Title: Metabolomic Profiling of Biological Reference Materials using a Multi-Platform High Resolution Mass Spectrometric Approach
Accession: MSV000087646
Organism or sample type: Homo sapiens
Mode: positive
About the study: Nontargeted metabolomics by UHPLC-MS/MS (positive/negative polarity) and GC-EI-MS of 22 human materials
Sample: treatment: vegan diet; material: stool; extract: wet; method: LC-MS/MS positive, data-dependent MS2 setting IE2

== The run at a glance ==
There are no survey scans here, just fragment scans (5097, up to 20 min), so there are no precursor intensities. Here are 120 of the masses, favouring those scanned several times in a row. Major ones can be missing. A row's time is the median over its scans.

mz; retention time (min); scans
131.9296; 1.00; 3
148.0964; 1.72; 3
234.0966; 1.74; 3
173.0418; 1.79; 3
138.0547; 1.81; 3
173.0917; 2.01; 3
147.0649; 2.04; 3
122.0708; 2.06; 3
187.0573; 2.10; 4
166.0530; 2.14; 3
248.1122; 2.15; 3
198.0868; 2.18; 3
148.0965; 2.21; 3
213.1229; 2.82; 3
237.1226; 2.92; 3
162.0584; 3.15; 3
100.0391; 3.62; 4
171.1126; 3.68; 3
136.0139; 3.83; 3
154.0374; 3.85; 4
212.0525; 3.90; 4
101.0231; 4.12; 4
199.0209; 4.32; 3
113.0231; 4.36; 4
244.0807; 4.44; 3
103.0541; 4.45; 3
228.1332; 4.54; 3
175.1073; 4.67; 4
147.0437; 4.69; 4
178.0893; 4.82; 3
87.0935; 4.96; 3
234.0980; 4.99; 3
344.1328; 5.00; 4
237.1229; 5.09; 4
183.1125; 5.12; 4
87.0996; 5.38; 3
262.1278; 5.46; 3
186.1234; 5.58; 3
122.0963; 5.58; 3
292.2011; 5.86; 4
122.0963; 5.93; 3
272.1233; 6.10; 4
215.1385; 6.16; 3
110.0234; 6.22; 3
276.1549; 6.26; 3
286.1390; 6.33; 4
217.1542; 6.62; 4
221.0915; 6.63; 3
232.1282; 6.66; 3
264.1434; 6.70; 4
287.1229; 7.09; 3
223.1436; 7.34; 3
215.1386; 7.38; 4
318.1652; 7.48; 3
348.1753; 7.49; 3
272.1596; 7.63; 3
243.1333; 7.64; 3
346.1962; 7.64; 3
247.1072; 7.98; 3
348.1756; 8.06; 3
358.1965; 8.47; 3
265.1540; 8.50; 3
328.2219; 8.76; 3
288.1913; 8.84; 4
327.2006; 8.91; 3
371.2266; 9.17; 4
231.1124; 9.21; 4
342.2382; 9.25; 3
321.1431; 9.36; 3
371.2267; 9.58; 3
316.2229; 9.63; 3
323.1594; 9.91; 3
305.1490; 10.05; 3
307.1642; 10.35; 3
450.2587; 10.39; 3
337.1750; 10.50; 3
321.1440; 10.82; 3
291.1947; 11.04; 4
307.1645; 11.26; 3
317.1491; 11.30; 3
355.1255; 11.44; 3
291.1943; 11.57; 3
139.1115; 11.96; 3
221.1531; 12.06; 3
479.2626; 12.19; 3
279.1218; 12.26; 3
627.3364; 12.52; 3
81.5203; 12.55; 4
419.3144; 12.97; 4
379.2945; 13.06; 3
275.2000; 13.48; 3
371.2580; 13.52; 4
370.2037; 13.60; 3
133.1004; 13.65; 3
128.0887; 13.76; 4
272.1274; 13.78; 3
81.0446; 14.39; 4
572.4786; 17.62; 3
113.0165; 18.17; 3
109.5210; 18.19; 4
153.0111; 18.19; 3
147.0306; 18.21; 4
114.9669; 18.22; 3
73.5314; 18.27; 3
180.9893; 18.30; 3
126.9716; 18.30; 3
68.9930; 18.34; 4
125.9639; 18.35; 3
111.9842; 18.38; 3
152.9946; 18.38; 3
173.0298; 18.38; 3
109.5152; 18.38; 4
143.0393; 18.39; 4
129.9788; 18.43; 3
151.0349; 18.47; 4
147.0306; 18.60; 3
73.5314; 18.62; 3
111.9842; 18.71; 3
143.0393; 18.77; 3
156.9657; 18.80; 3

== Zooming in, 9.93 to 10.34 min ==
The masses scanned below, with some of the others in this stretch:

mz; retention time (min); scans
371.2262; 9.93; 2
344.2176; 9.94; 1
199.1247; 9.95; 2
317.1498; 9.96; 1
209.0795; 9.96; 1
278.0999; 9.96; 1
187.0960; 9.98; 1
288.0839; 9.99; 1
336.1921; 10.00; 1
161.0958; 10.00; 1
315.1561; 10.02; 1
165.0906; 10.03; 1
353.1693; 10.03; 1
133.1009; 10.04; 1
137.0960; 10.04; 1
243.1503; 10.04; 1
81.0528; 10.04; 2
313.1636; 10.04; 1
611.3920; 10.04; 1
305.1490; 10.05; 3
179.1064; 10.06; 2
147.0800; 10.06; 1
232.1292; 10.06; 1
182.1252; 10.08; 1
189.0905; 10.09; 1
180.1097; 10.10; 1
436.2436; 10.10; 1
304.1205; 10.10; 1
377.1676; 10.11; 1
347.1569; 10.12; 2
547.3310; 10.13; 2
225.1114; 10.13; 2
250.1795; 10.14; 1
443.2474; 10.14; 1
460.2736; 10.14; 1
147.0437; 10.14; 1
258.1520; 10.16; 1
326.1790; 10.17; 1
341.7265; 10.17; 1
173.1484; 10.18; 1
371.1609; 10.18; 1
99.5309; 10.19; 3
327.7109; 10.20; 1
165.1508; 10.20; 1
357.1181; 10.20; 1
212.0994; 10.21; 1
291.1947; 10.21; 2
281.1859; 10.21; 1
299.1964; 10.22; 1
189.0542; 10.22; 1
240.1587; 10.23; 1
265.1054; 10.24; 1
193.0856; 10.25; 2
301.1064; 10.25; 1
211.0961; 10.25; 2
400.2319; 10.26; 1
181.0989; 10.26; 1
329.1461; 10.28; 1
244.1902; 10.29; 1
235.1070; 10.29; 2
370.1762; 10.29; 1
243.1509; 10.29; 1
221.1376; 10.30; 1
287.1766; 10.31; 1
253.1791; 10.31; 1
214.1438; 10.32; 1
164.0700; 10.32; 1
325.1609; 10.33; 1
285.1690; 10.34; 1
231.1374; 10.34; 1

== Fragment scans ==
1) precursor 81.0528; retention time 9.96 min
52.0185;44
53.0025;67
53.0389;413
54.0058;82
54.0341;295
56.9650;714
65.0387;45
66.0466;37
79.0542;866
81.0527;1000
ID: No formula scored well. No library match.

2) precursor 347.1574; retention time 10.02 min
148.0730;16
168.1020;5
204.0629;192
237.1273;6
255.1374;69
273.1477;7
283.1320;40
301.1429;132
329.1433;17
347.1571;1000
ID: Ion formula C16H24N2NaO5+; adduct and structure open. A better scan would help confirm this.

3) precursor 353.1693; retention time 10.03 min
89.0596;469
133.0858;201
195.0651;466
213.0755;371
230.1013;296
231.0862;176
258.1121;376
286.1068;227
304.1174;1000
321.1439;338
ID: Ion formula probably C17H25N2O6+. A better scan would help confirm this. Confidence 0.64.
Fragment ions: 321.1439 C16H21N2O5+ (loss of CH4O) | 304.1174 C16H18NO5+ | 286.1068 C16H16NO4+ | 258.1121 C15H16NO3+ | 231.0862 C10H15O6+ | 230.1013 C10H16NO5+ | 213.0755 C10H13O5+ | 195.0651 C10H11O4+ | 133.0858 C6H13O3+ | 89.0596 C4H9O2+

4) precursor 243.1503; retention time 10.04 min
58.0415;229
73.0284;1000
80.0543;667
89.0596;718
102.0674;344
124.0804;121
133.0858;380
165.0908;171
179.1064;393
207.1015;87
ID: No formula scored well. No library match.

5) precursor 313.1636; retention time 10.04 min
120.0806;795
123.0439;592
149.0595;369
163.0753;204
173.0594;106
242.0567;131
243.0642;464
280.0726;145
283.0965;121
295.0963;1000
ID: Low-mass fragments fit 123.0439 C7H7O2+, 120.0806 C8H10N+. Commonly read as 120.0806 (phenylalanine immonium), though other structures fit. No formula scored well. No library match.

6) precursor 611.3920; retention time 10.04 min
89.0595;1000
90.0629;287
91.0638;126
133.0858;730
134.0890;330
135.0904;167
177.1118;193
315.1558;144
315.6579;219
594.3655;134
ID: Losses from the precursor: NH3 to 594.3655. Low-mass fragments fit 133.0858 C6H13O3+, 89.0595 C4H9O2+. Commonly read as 133.0858 (polyethylene glycol unit), 89.0595 (polyethylene glycol unit), though other structures fit. No formula scored well. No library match.

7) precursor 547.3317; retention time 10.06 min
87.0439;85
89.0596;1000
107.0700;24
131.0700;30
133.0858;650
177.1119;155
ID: Likely dodecaethylene glycol, OCCOCCOCCOCCOCCOCCOCCOCCOCCOCCOCCOCCO (C24H50O13, [M+H]+). Confidence 0.84. Class: Organooxygen compounds.
Chance of each structure for C24H50O13 [M+H]+: dodecaethylene glycol, OCCOCCOCCOCCOCCOCCOCCOCCOCCOCCOCCOCCO, p=0.84 | other, p=0.16
Fragment ions: 177.1119 C8H17O4+ (*CCOCCOCCOCCO) | 133.0858 C6H13O3+ (*CCOCCOCCO) | 89.0596 C4H9O2+ (*CCOCCO) | 87.0439 C4H7O2+

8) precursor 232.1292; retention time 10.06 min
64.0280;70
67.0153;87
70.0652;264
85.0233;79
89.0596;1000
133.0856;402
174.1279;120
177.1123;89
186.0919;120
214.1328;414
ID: Low-mass fragments fit 133.0856 C6H13O3+, 89.0596 C4H9O2+, 70.0652 C4H8N+. Commonly read as 133.0856 (polyethylene glycol unit), 89.0596 (polyethylene glycol unit), 70.0652 (proline immonium), though other structures fit. No formula scored well. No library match.

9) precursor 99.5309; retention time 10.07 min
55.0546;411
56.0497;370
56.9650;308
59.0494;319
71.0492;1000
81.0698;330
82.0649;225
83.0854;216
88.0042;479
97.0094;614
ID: No formula scored well. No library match.

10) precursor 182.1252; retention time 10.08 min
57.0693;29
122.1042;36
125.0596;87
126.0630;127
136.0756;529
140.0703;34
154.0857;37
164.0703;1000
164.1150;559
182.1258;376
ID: Ion formula C11H17O2+; adduct and structure open. What was isolated is the M+1 isotope of that ion.

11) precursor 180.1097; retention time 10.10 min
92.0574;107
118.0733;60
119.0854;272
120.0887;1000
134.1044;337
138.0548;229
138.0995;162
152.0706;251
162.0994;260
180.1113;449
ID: Ion formula C11H15O2+; adduct and structure open. What was isolated is the M+1 isotope of that ion.

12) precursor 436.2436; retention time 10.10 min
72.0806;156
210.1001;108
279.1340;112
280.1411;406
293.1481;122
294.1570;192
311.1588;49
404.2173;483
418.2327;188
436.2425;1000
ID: Ion formula C22H34N3O6+; adduct and structure open. Confidence 0.90.
Fragment ions: 436.2425 C22H34N3O6+ precursor | 418.2327 C22H32N3O5+ (loss of H2O) | 404.2173 C21H30N3O5+ (loss of CH4O) | 311.1588 C15H23N2O5+ | 294.1570 C15H22N2O4+• | 293.1481 C15H21N2O4+ | 280.1411 C14H20N2O4+• | 279.1340 C14H19N2O4+ | 210.1001 C10H14N2O3+• | 72.0806 C4H10N+

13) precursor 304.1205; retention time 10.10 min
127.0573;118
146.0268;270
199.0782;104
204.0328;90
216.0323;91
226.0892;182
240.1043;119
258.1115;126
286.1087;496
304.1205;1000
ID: C13H22NO5S+; most likely C13H21NO5S as [M+H]+. No structure assigned. Confidence 0.77. Class: Carboxylic acids and derivatives.
Fragment ions: 304.1205 C13H22NO5S+ precursor | 240.1043 C12H18NO2S+ (loss of CH2O2 + H2O) | 226.0892 C11H16NO2S+ (loss of C2H6O3) | 216.0323 C8H10NO4S+ (loss of C5H12O) | 204.0328 C7H10NO4S+ | 199.0782 C10H15O2S+ | 146.0268 C5H8NO2S+ | 127.0573 C7H11S+

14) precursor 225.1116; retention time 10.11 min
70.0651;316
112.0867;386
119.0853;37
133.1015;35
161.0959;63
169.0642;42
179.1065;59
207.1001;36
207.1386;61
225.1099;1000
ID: Losses from the precursor: CH2O2 to 179.1065, CH2O2 + H2O to 161.0959. Low-mass fragments fit 133.1015 C10H13+, 119.0853 C9H11+, 70.0651 C4H8N+. Commonly read as 70.0651 (proline immonium), though other structures fit. No formula scored well. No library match.

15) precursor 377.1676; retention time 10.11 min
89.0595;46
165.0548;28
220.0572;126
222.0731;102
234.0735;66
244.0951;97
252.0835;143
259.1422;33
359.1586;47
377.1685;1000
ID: Low-mass fragments fit 89.0595 C4H9O2+. Commonly read as 89.0595 (polyethylene glycol unit), though other structures fit. Ranked ion formulas (unconfirmed): C17H26N2NaO6+ 0.22. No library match.

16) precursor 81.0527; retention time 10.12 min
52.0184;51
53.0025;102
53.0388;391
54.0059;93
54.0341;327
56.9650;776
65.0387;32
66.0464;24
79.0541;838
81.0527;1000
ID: No formula scored well. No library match.

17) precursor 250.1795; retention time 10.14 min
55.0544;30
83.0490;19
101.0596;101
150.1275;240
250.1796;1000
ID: Ion formula C15H24NO2+; adduct and structure open. Confidence 1.00.
Fragment ions: 250.1796 C15H24NO2+ precursor | 150.1275 C10H16N+ | 101.0596 C5H9O2+ | 83.0490 C5H7O+ | 55.0544 C4H7+

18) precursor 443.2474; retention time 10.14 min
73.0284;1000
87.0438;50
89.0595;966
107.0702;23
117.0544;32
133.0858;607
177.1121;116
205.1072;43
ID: C19H39O11+; most likely C19H38O11 as [M+H]+. No structure assigned. Confidence 0.76.
Chance of each structure for C19H38O11 [M+H]+: O=COCCOCCOCCOCCOCCOCCOCCOCCOCCO (in silico), p=0.17 | O=C(O)CCOCCOCCOCCOCCOCCOCCOCCOCCO, p=0.05 | other, p=0.78
Fragment ions: 205.1072 C9H17O5+ | 177.1121 C8H17O4+ | 133.0858 C6H13O3+ | 89.0595 C4H9O2+ | 87.0438 C4H7O2+ | 73.0284 C3H5O2+

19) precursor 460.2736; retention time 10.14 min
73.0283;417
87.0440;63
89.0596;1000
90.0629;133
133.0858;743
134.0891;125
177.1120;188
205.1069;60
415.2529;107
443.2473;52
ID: Appears at about the same time as scan 18, and together they fit one molecule, C19H38O11, as [M+H]+ there and [M+NH4]+ here. The ion is then C19H42NO11+.
Chance of each structure for C19H38O11 [M+NH4]+: O=COCCOCCOCCOCCOCCOCCOCCOCCOCCO (in silico), p=0.21 | other, p=0.79
Fragment ions: 443.2473 C19H39O11+ (loss of NH3) | 415.2529 C18H39O10+ (loss of CH3NO) | 205.1069 C9H17O5+ | 177.1120 C8H17O4+ | 133.0858 C6H13O3+ | 89.0596 C4H9O2+ | 87.0440 C4H7O2+ | 73.0283 C3H5O2+

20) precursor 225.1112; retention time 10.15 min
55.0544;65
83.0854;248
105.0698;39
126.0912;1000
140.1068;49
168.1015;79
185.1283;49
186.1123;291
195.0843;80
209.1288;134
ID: Ion formula probably C12H17O4+. A better scan would help confirm this. Some main peaks are unassigned, so the spectrum may be mixed.

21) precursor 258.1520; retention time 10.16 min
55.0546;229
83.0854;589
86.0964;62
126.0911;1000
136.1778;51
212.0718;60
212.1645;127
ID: Ranked ion formulas (unconfirmed): C13H24NO2S+ 0.76. Assuming C13H24NO2S+: assigned ions: 212.1645 C12H22NO2+, 126.0911 C7H12NO+, 86.0964 C5H12N+, 83.0854 C6H11+, 55.0546 C4H7+. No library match.

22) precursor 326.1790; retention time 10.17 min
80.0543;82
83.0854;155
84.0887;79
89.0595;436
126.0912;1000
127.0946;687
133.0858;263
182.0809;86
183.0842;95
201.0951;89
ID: Low-mass fragments fit 133.0858 C6H13O3+, 126.0912 C7H12NO+, 89.0595 C4H9O2+, 83.0854 C6H11+. Commonly read as 133.0858 (polyethylene glycol unit), 89.0595 (polyethylene glycol unit), though other structures fit. No formula scored well. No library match.

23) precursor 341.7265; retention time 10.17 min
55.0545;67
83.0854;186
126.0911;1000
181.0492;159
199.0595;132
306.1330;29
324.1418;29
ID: Low-mass fragments fit 126.0911 C7H12NO+, 83.0854 C6H11+, 55.0545 C4H7+. No formula scored well. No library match.

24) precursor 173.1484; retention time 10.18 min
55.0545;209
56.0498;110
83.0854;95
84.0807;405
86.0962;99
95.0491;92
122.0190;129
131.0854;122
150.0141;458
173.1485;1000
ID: No formula scored well. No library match.

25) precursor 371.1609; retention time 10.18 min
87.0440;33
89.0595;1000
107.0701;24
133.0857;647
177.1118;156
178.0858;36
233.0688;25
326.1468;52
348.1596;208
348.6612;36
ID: Low-mass fragments fit 133.0857 C6H13O3+, 89.0595 C4H9O2+. Commonly read as 133.0857 (polyethylene glycol unit), 89.0595 (polyethylene glycol unit), though other structures fit. No formula scored well. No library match.

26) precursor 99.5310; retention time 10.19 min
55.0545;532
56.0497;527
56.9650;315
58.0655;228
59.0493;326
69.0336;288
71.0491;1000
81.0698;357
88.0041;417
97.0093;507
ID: No formula scored well. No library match.

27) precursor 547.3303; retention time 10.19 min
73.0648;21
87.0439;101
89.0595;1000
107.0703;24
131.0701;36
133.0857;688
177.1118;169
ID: Likely dodecaethylene glycol, OCCOCCOCCOCCOCCOCCOCCOCCOCCOCCOCCOCCO (C24H50O13, [M+H]+). Confidence 0.84.
Chance of each structure for C24H50O13 [M+H]+: dodecaethylene glycol, OCCOCCOCCOCCOCCOCCOCCOCCOCCOCCOCCOCCO, p=0.84 | other, p=0.16
Fragment ions: 177.1118 C8H17O4+ (*CCOCCOCCOCCO) | 133.0857 C6H13O3+ (*CCOCCOCCO) | 89.0595 C4H9O2+ (*CCOCCO) | 87.0439 C4H7O2+

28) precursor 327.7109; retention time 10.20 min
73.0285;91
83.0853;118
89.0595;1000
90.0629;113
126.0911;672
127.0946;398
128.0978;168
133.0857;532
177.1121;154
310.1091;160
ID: Low-mass fragments fit 126.0911 C7H12NO+, 89.0595 C4H9O2+, 83.0853 C6H11+, 73.0285 C3H5O2+. Commonly read as 89.0595 (polyethylene glycol unit), though other structures fit. No formula scored well. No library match.

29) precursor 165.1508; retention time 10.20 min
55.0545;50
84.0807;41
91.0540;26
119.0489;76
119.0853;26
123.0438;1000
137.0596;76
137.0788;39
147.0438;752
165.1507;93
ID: No formula scored well. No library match.

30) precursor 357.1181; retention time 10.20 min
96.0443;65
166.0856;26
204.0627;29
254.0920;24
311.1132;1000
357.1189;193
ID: Ion formula probably C17H17N4O5+. Confidence 0.51.
Fragment ions: 357.1189 C17H17N4O5+ precursor | 311.1132 C16H15N4O3+ (loss of CH2O2) | 96.0443 C5H6NO+

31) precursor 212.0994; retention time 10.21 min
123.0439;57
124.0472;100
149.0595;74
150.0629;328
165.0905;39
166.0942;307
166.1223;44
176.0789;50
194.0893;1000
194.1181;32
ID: Ion formula C11H15O4+; adduct and structure open. What was isolated is the M+1 isotope of that ion.

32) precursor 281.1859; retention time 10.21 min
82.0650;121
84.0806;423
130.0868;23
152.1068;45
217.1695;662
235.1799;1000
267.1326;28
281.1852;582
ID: Ion formula probably C15H25N2O3+. Confidence 0.62.
Fragment ions: 281.1852 C15H25N2O3+ precursor | 235.1799 C14H23N2O+ (loss of CH2O2) | 217.1695 C14H21N2+ (loss of CH2O2 + H2O) | 152.1068 C9H14NO+ | 84.0806 C5H10N+ | 82.0650 C5H8N+

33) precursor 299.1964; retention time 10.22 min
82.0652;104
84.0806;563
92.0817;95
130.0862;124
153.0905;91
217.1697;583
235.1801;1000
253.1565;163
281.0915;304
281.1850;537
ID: Losses from the precursor: H2O to 281.1850, CH2O2 + H2O to 235.1801. Ranked ion formulas (unconfirmed): C15H27N2O4+ 0.84. The first would be C15H26N2O4 as [M+H]+. Assuming C15H27N2O4+: assigned ions: 281.1850 C15H25N2O3+, 235.1801 C14H23N2O+, 217.1697 C14H21N2+, 153.0905 C9H13O2+, 130.0862 C6H12NO2+, 84.0806 C5H10N+, 82.0652 C5H8N+. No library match.

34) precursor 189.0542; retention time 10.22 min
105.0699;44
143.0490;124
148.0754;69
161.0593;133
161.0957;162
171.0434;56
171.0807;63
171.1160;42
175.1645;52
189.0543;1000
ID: Losses from the precursor: H2O to 171.0434, CO to 161.0593, CH2O2 to 143.0490. Low-mass fragments fit 105.0699 C8H9+. No formula scored well. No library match.

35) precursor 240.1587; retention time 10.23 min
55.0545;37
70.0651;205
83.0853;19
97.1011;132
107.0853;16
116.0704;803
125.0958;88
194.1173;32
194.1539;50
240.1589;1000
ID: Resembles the [M+H-H2O]+ spectrum of 3-hydroxylauroyl proline (CCCCCCCCCC(O)CC(=O)N1CCCC1C(=O)O, m/z 296.2220); the precursor differs by -C4H8. 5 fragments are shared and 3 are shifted. Ion formula C13H22NO3+. The scaffold is a hypothesis.
Fragment ions: 240.1589 C13H22NO3+ precursor | 194.1539 C12H20NO+ (loss of CH2O2) | 125.0958 C8H13O+ | 116.0704 C5H10NO2+ | 107.0853 C8H11+ | 97.1011 C7H13+ | 83.0853 C6H11+ | 70.0651 C4H8N+ | 55.0545 C4H7+

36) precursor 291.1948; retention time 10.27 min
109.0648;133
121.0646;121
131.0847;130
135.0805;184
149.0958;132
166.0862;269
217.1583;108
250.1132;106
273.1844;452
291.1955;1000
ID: Losses from the precursor: H2O to 273.1844. Low-mass fragments fit 149.0958 C10H13O+, 135.0805 C9H11O+, 131.0847 C10H11+, 121.0646 C8H9O+, 109.0648 C7H9O+. No formula scored well. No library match.

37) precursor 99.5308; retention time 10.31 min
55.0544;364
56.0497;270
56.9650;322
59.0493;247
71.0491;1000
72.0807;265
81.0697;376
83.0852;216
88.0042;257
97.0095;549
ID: No formula scored well. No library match.

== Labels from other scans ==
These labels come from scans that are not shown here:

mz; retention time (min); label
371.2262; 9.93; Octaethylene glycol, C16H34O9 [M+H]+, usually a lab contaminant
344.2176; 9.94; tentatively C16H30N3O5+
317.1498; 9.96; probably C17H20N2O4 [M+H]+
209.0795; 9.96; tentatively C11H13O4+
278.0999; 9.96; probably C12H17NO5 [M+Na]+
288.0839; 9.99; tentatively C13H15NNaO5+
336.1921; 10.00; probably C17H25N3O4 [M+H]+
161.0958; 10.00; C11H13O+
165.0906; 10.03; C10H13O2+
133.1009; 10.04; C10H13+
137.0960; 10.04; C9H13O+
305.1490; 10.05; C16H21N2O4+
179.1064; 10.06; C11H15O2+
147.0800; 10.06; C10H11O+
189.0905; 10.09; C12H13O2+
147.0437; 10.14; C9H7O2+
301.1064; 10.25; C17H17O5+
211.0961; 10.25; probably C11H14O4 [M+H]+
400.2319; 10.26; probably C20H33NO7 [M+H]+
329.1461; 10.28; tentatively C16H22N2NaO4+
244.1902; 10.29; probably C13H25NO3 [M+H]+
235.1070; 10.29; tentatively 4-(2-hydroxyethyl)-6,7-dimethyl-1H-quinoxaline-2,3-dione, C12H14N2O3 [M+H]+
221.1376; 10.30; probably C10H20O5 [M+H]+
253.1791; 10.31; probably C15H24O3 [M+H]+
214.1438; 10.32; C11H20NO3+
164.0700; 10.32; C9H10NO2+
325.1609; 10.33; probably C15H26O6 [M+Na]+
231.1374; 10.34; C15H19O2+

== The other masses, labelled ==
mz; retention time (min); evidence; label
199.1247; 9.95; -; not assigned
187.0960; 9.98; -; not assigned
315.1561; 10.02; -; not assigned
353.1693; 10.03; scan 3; tentatively C17H25N2O6+
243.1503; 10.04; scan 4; not assigned
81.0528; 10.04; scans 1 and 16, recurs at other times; not assigned (perhaps background, or a peak's tail)
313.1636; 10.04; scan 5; not assigned
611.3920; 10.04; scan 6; not assigned
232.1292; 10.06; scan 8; not assigned
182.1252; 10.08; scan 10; perhaps an isotope peak of C11H17O2+
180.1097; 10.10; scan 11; perhaps an isotope peak of C11H15O2+
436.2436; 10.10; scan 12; C22H34N3O6+
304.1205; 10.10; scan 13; probably C13H21NO5S [M+H]+
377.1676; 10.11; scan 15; not assigned
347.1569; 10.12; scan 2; probably C16H24N2NaO5+
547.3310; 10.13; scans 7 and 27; likely dodecaethylene glycol, C24H50O13 [M+H]+, usually a lab contaminant
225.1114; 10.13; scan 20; tentatively C12H17O4+ (the spectrum may be mixed)
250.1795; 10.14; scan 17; C15H24NO2+
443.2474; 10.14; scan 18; probably C19H38O11 [M+H]+
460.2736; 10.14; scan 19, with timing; probably [M+NH4]+ of the molecule that gives 443.2474 (C19H38O11)
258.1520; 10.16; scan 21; not assigned
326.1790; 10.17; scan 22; not assigned
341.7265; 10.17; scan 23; not assigned
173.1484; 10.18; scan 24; not assigned
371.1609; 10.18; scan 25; not assigned
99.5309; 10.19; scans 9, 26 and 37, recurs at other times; not assigned (perhaps background, or a peak's tail)
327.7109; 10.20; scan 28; not assigned
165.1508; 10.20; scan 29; not assigned
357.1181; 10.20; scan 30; tentatively C17H17N4O5+
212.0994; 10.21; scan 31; perhaps an isotope peak of C11H15O4+
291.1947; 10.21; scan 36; not assigned
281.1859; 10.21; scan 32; tentatively C15H25N2O3+
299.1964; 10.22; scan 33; not assigned
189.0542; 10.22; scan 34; not assigned
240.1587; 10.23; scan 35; C13H22NO3+
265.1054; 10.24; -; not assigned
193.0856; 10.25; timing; probably [M+H-H2O]+ of the molecule that gives 211.0961 (C11H14O4)
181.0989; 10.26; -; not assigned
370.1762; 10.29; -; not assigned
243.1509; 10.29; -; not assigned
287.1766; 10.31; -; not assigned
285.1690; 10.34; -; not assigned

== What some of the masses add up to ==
- At 10.14 min, 2 masses probably come from one molecule, C19H38O11: 443.2474 [M+H]+ and 460.2736 [M+NH4]+.
- At 10.25 min, 2 masses probably come from one molecule, C11H14O4: 211.0961 [M+H]+ and 193.0856 [M+H-H2O]+.